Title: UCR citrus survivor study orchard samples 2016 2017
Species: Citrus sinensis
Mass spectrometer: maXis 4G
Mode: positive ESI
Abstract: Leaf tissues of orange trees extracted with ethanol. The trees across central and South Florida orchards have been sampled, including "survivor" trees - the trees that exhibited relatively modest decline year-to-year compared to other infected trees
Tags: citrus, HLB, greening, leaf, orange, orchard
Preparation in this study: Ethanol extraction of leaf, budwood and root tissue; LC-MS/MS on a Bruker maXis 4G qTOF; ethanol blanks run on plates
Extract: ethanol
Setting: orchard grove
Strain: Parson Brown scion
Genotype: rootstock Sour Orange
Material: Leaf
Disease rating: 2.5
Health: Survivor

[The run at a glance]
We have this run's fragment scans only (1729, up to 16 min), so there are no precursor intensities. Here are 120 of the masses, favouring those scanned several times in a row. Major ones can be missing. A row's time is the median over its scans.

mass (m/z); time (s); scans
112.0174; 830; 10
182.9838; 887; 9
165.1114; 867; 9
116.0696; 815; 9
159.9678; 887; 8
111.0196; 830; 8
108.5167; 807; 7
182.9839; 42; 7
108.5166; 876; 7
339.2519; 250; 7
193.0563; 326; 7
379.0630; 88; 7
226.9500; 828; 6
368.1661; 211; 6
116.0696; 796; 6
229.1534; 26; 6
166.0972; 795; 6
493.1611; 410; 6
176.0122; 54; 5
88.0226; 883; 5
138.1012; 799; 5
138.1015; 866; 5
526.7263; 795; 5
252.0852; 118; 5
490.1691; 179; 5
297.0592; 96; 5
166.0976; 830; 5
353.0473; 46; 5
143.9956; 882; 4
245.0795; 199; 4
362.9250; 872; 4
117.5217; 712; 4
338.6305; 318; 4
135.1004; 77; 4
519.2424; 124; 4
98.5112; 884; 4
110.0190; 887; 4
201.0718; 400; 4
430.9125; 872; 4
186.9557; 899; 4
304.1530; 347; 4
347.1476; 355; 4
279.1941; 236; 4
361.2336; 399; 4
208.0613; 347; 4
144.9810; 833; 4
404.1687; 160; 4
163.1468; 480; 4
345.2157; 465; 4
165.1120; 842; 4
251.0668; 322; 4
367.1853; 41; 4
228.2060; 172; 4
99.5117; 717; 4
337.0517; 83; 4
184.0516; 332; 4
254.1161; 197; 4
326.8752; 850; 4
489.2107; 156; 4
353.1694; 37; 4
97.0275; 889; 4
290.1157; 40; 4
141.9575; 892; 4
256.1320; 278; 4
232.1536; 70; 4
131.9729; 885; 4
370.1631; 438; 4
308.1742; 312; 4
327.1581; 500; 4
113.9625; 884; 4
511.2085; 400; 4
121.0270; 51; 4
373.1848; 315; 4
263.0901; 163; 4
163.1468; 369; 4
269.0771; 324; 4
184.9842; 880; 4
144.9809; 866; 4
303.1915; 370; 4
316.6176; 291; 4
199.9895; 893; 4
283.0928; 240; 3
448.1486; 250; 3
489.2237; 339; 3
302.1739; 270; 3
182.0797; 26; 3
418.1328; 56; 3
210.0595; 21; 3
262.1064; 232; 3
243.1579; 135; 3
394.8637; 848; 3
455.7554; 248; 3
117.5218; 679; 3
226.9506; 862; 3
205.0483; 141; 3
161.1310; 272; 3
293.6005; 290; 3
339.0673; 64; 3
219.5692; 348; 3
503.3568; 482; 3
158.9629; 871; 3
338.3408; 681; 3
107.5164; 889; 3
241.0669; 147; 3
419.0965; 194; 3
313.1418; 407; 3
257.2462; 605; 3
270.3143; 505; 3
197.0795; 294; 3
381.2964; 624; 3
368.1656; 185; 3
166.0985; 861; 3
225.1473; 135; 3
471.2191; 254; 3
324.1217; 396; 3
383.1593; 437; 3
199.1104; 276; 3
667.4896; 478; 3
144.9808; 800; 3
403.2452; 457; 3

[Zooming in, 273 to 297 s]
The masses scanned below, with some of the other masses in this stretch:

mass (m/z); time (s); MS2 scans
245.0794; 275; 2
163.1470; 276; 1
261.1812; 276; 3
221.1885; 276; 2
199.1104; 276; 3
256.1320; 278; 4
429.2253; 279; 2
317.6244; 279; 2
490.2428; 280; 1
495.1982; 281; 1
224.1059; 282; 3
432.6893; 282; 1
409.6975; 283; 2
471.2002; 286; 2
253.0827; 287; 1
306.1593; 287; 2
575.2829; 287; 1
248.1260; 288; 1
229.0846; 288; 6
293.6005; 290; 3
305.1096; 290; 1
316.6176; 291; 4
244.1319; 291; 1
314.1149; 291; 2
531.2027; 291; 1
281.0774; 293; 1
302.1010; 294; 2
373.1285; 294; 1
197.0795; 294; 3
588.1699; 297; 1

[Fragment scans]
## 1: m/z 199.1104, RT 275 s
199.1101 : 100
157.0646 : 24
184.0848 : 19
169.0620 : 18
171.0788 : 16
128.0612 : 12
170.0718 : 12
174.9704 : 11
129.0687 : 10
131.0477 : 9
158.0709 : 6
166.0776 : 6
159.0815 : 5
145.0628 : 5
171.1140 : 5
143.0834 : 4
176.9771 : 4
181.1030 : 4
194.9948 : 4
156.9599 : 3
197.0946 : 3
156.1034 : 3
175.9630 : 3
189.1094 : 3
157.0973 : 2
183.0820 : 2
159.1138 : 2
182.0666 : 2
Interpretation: Ion formula C14H15O+; adduct and structure open. Confidence 1.00.
Peak formulas, by exact mass: 129.0687 C10H9+ (loss of C4H6O) | 131.0477 C9H7O+ (loss of C5H8) | 143.0834 C11H11+ (loss of C3H4O) | 145.0628 C10H9O+ (loss of C4H6) | 157.0646 C11H9O+ (loss of C3H6) | 169.0620 C12H9O+ (loss of C2H6) | 171.0788 C12H11O+ (loss of C2H4) | 171.1140 C13H15+ (loss of CO) | 199.1101 C14H15O+ (precursor)

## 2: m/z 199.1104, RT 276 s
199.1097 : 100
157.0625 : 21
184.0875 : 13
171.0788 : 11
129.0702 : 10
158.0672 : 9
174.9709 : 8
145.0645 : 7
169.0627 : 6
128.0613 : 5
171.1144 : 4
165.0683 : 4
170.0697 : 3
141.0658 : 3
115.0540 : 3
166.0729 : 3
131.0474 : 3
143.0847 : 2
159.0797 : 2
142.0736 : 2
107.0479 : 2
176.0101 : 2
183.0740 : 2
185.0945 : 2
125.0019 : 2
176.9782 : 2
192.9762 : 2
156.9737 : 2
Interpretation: Ion formula C14H15O+; adduct and structure open. Confidence 1.00.
Peak formulas, by exact mass: 107.0479 C7H7O+ (loss of C7H8) | 115.0540 C9H7+ (loss of C5H8O) | 129.0702 C10H9+ (loss of C4H6O) | 131.0474 C9H7O+ (loss of C5H8) | 143.0847 C11H11+ (loss of C3H4O) | 145.0645 C10H9O+ (loss of C4H6) | 157.0625 C11H9O+ (loss of C3H6) | 159.0797 C11H11O+ (loss of C3H4) | 165.0683 C13H9+ | 169.0627 C12H9O+ (loss of C2H6) | 171.0788 C12H11O+ (loss of C2H4) | 171.1144 C13H15+ (loss of CO) | 185.0945 C13H13O+ (loss of CH2) | 199.1097 C14H15O+ (precursor)

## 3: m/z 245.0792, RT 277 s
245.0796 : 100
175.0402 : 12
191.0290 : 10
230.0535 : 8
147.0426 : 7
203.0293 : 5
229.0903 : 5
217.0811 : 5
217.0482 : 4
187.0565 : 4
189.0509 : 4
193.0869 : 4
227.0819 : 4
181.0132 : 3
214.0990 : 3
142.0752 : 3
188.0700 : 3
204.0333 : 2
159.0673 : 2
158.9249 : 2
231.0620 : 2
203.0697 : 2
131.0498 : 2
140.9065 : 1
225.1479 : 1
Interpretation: Ion formula C14H13O4+; adduct and structure open. A better scan would help confirm this.

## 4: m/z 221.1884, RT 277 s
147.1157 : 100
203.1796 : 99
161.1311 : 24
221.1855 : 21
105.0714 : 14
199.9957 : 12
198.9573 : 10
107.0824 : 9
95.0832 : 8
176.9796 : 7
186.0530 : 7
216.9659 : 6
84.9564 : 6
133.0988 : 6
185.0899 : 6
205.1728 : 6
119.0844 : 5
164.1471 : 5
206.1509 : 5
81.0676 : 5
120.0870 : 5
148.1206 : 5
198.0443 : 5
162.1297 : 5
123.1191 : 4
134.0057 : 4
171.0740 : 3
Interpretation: Ion formula C15H25O+; adduct and structure open.

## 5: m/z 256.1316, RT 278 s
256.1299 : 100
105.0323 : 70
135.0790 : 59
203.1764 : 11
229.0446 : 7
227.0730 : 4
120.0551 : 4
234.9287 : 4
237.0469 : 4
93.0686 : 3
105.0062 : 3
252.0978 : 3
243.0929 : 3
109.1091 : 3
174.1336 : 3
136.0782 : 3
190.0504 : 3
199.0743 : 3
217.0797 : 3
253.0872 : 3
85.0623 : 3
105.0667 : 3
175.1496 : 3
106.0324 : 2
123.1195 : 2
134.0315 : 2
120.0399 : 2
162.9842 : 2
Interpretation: Ion formula C16H18NO2+; adduct and structure open. Confidence 1.00.
Peak formulas, by exact mass: 93.0686 C7H9+ | 105.0323 C7H5O+ | 135.0790 C9H11O+ | 256.1299 C16H18NO2+ (precursor)

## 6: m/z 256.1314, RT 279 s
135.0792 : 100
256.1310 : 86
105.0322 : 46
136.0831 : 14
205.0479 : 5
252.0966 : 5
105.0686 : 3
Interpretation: Ion formula C16H18NO2+; adduct and structure open. Confidence 1.00.
Peak formulas, by exact mass: 105.0322 C7H5O+ | 135.0792 C9H11O+ | 256.1310 C16H18NO2+ (precursor)

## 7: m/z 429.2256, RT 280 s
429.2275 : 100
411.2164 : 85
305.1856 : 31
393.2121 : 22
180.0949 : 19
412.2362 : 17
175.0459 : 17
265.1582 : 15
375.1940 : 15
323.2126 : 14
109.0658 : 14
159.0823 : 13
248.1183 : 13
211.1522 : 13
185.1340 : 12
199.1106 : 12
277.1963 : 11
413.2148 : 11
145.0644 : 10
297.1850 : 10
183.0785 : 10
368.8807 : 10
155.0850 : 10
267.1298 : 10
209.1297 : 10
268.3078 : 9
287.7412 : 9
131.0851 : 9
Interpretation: Tentative composition C25H33O6+. A better scan would help confirm this. Confidence 0.82.
Peak formulas, by exact mass: 131.0851 C10H11+ | 145.0644 C10H9O+ | 155.0850 C12H11+ | 183.0785 C13H11O+ | 199.1106 C14H15O+ | 209.1297 C16H17+ | 265.1582 C19H21O+ | 305.1856 C22H25O+ | 375.1940 C25H27O3+ (loss of 3 H2O) | 411.2164 C25H31O5+ (loss of H2O) | 429.2275 C25H33O6+ (precursor)

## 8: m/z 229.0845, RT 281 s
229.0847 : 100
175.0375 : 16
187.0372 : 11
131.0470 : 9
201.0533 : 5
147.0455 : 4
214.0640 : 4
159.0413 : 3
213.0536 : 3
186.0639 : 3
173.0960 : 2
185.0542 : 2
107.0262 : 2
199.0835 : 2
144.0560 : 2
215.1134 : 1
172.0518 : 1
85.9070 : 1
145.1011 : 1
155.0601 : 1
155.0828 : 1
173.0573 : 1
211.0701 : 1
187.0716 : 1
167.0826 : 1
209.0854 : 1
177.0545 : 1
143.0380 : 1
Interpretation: Ion formula C14H13O3+; adduct and structure open. Confidence 1.00.
Peak formulas, by exact mass: 131.0470 C9H7O+ (loss of C5H6O2) | 145.1011 C11H13+ (loss of C3O3) | 155.0828 C12H11+ (loss of C2H2O3) | 159.0413 C10H7O2+ (loss of C4H6O) | 167.0826 C13H11+ (loss of CH2O3) | 173.0573 C11H9O2+ (loss of C3H4O) | 173.0960 C12H13O+ (loss of C2O2) | 175.0375 C10H7O3+ (loss of C4H6) | 177.0545 C10H9O3+ (loss of C4H4) | 187.0372 C11H7O3+ (loss of C3H6) | 201.0533 C12H9O3+ (loss of C2H4) | 213.0536 C13H9O3+ (loss of CH4) | 229.0847 C14H13O3+ (precursor)

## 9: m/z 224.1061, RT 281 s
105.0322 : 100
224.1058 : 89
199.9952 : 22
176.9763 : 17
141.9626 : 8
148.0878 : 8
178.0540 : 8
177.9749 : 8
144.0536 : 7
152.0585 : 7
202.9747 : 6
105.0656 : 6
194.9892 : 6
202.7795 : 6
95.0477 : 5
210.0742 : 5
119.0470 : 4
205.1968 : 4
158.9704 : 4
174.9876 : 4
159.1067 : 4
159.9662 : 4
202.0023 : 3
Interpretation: Tentative composition C15H14NO+. A better scan would help confirm this. Confidence 0.90.
Peak formulas, by exact mass: 95.0477 C6H7O+ | 105.0322 C7H5O+ | 119.0470 C8H7O+ | 224.1058 C15H14NO+ (precursor)

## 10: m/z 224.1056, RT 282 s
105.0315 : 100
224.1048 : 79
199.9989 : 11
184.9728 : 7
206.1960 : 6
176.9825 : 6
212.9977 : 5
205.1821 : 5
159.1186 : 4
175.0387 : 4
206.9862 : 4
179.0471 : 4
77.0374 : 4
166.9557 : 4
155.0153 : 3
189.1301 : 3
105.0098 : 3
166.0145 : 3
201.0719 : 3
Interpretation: Ion formula C15H14NO+; adduct and structure open. Confidence 0.92.
Peak formulas, by exact mass: 105.0315 C7H5O+ | 179.0471 C13H7O+ (loss of C2H7N) | 224.1048 C15H14NO+ (precursor)

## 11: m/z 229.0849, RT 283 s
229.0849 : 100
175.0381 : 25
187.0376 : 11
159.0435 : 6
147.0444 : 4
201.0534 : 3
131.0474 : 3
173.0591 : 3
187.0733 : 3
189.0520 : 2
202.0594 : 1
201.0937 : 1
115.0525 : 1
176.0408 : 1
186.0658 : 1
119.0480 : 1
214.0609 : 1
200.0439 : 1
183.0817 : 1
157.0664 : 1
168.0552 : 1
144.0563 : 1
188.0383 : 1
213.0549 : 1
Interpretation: Ion formula C14H13O3+; adduct and structure open. Confidence 1.00.
Peak formulas, by exact mass: 115.0525 C9H7+ | 119.0480 C8H7O+ | 131.0474 C9H7O+ (loss of C5H6O2) | 159.0435 C10H7O2+ (loss of C4H6O) | 173.0591 C11H9O2+ (loss of C3H4O) | 175.0381 C10H7O3+ (loss of C4H6) | 187.0376 C11H7O3+ (loss of C3H6) | 187.0733 C12H11O2+ (loss of C2H2O) | 189.0520 C11H9O3+ (loss of C3H4) | 201.0534 C12H9O3+ (loss of C2H4) | 229.0849 C14H13O3+ (precursor)

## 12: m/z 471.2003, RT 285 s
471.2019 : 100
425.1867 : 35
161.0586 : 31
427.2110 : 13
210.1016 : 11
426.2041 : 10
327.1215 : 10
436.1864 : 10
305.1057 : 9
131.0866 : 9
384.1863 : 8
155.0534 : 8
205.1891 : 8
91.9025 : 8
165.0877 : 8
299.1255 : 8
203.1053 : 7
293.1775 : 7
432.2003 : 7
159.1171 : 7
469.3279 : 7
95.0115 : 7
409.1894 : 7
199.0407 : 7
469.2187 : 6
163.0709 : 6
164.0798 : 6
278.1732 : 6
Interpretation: Tentative composition C26H31O8+.

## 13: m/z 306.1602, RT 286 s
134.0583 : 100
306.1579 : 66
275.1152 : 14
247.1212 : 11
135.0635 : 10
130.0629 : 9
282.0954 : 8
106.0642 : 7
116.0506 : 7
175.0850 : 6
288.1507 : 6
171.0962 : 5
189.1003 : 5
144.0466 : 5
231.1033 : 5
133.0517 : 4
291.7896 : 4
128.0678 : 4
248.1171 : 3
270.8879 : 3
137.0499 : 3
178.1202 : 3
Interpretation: C19H20N3O+; most likely C19H19N3O as [M+H]+. No structure assigned. Confidence 0.96.
Peak formulas, by exact mass: 106.0642 C7H8N+ | 130.0629 C9H8N+ | 134.0583 C8H8NO+ | 175.0850 C10H11N2O+ | 189.1003 C11H13N2O+ | 247.1212 C17H15N2+ (loss of C2H5NO) | 275.1152 C18H15N2O+ (loss of CH5N) | 306.1579 C19H20N3O+ (precursor)

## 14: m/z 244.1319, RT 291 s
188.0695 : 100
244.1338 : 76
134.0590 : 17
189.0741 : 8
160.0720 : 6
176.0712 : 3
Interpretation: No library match. Tentative formulas, best first: C15H18NO2+, score 0.62. If right, neutral C15H17NO2, [M+H]+. Under C15H18NO2+: fragments: 188.0695 C11H10NO2+, 134.0590 C8H8NO+.

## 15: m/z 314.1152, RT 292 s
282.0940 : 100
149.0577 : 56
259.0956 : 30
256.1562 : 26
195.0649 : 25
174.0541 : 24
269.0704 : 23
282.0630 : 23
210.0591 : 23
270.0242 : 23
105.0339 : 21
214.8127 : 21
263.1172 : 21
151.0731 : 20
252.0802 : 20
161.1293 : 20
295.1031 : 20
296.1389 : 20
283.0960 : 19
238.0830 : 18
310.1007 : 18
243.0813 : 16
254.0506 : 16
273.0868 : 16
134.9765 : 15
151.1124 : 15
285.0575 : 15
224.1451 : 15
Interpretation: Tentative composition C15H21ClNO4+. A better scan would help confirm this.

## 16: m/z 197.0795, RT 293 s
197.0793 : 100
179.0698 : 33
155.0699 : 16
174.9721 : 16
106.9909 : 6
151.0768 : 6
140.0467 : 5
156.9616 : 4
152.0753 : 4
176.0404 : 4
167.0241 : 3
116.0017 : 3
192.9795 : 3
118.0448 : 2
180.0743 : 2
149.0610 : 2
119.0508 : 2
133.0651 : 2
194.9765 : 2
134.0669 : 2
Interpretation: C10H13O4+; most likely C10H12O4 as [M+H]+. No structure assigned. Confidence 0.79.
Ranked candidates for C10H12O4 [M+H]+: Xanthoxylin, COc1cc(O)c(C(C)=O)c(OC)c1 43% | other 57%
Peak formulas, by exact mass: 155.0699 C8H11O3+ (loss of C2H2O) | 179.0698 C10H11O3+ (loss of H2O) | 197.0793 C10H13O4+ (precursor)

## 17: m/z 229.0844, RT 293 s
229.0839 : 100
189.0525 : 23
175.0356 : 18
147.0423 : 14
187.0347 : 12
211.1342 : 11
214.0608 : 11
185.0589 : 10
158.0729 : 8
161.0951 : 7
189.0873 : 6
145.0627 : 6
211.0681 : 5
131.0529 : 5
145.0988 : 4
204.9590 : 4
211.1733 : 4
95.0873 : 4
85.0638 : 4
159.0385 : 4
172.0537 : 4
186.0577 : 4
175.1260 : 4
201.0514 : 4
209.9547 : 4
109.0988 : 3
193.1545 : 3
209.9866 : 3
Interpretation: Tentative composition C14H13O3+.

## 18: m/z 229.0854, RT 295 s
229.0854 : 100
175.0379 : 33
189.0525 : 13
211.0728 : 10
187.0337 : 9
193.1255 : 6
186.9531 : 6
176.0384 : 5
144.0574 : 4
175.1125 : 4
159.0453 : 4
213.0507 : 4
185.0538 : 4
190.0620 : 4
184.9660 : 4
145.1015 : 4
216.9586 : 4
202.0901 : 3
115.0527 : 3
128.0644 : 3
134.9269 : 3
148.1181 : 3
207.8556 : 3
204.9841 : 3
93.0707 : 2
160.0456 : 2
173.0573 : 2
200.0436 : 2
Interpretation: Ion formula C14H13O3+; adduct and structure open.

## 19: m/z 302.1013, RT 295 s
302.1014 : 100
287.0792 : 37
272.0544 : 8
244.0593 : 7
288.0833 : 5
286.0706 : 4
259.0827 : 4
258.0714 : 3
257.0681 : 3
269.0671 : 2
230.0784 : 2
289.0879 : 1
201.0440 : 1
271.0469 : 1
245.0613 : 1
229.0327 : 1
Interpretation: C16H16NO5+; most likely C16H15NO5 as [M+H]+. No structure assigned.

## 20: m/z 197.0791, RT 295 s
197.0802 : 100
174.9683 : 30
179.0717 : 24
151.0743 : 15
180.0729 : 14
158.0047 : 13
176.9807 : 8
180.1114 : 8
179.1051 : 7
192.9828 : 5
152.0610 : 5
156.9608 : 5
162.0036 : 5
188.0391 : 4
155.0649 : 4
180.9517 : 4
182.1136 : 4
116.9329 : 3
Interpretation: Ion formula C10H13O4+; adduct and structure open. A better scan would help confirm this.

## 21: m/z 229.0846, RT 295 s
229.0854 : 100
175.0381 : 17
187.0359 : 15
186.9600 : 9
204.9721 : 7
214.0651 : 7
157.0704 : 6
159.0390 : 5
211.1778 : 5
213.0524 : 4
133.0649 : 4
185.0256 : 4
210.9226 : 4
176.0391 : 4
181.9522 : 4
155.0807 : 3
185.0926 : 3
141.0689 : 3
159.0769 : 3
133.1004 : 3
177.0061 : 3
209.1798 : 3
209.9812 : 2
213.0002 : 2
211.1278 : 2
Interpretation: Ion formula C14H13O3+; adduct and structure open. A better scan would help confirm this.

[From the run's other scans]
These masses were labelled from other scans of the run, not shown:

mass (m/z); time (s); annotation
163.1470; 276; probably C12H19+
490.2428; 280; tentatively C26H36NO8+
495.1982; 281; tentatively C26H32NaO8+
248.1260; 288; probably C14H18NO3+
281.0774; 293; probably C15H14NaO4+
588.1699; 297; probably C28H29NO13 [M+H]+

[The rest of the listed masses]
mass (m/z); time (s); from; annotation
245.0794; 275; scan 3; probably C14H13O4+
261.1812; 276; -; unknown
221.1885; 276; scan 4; probably C15H25O+
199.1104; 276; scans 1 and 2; C14H15O+
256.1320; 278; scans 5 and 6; C16H18NO2+
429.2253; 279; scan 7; tentatively C25H33O6+
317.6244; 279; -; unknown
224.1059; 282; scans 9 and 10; tentatively C15H14NO+
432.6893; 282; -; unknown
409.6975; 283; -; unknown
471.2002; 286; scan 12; tentatively C26H31O8+
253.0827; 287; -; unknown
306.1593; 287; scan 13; probably C19H19N3O [M+H]+
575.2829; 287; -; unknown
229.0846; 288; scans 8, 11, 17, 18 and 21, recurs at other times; C14H13O3+ (perhaps background, or a peak's tail)
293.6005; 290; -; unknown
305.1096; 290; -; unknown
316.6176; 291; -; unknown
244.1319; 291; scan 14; unknown
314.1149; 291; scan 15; tentatively C15H21ClNO4+
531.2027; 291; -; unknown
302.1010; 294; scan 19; probably C16H15NO5 [M+H]+
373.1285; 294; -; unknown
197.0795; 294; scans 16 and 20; probably C10H12O4 [M+H]+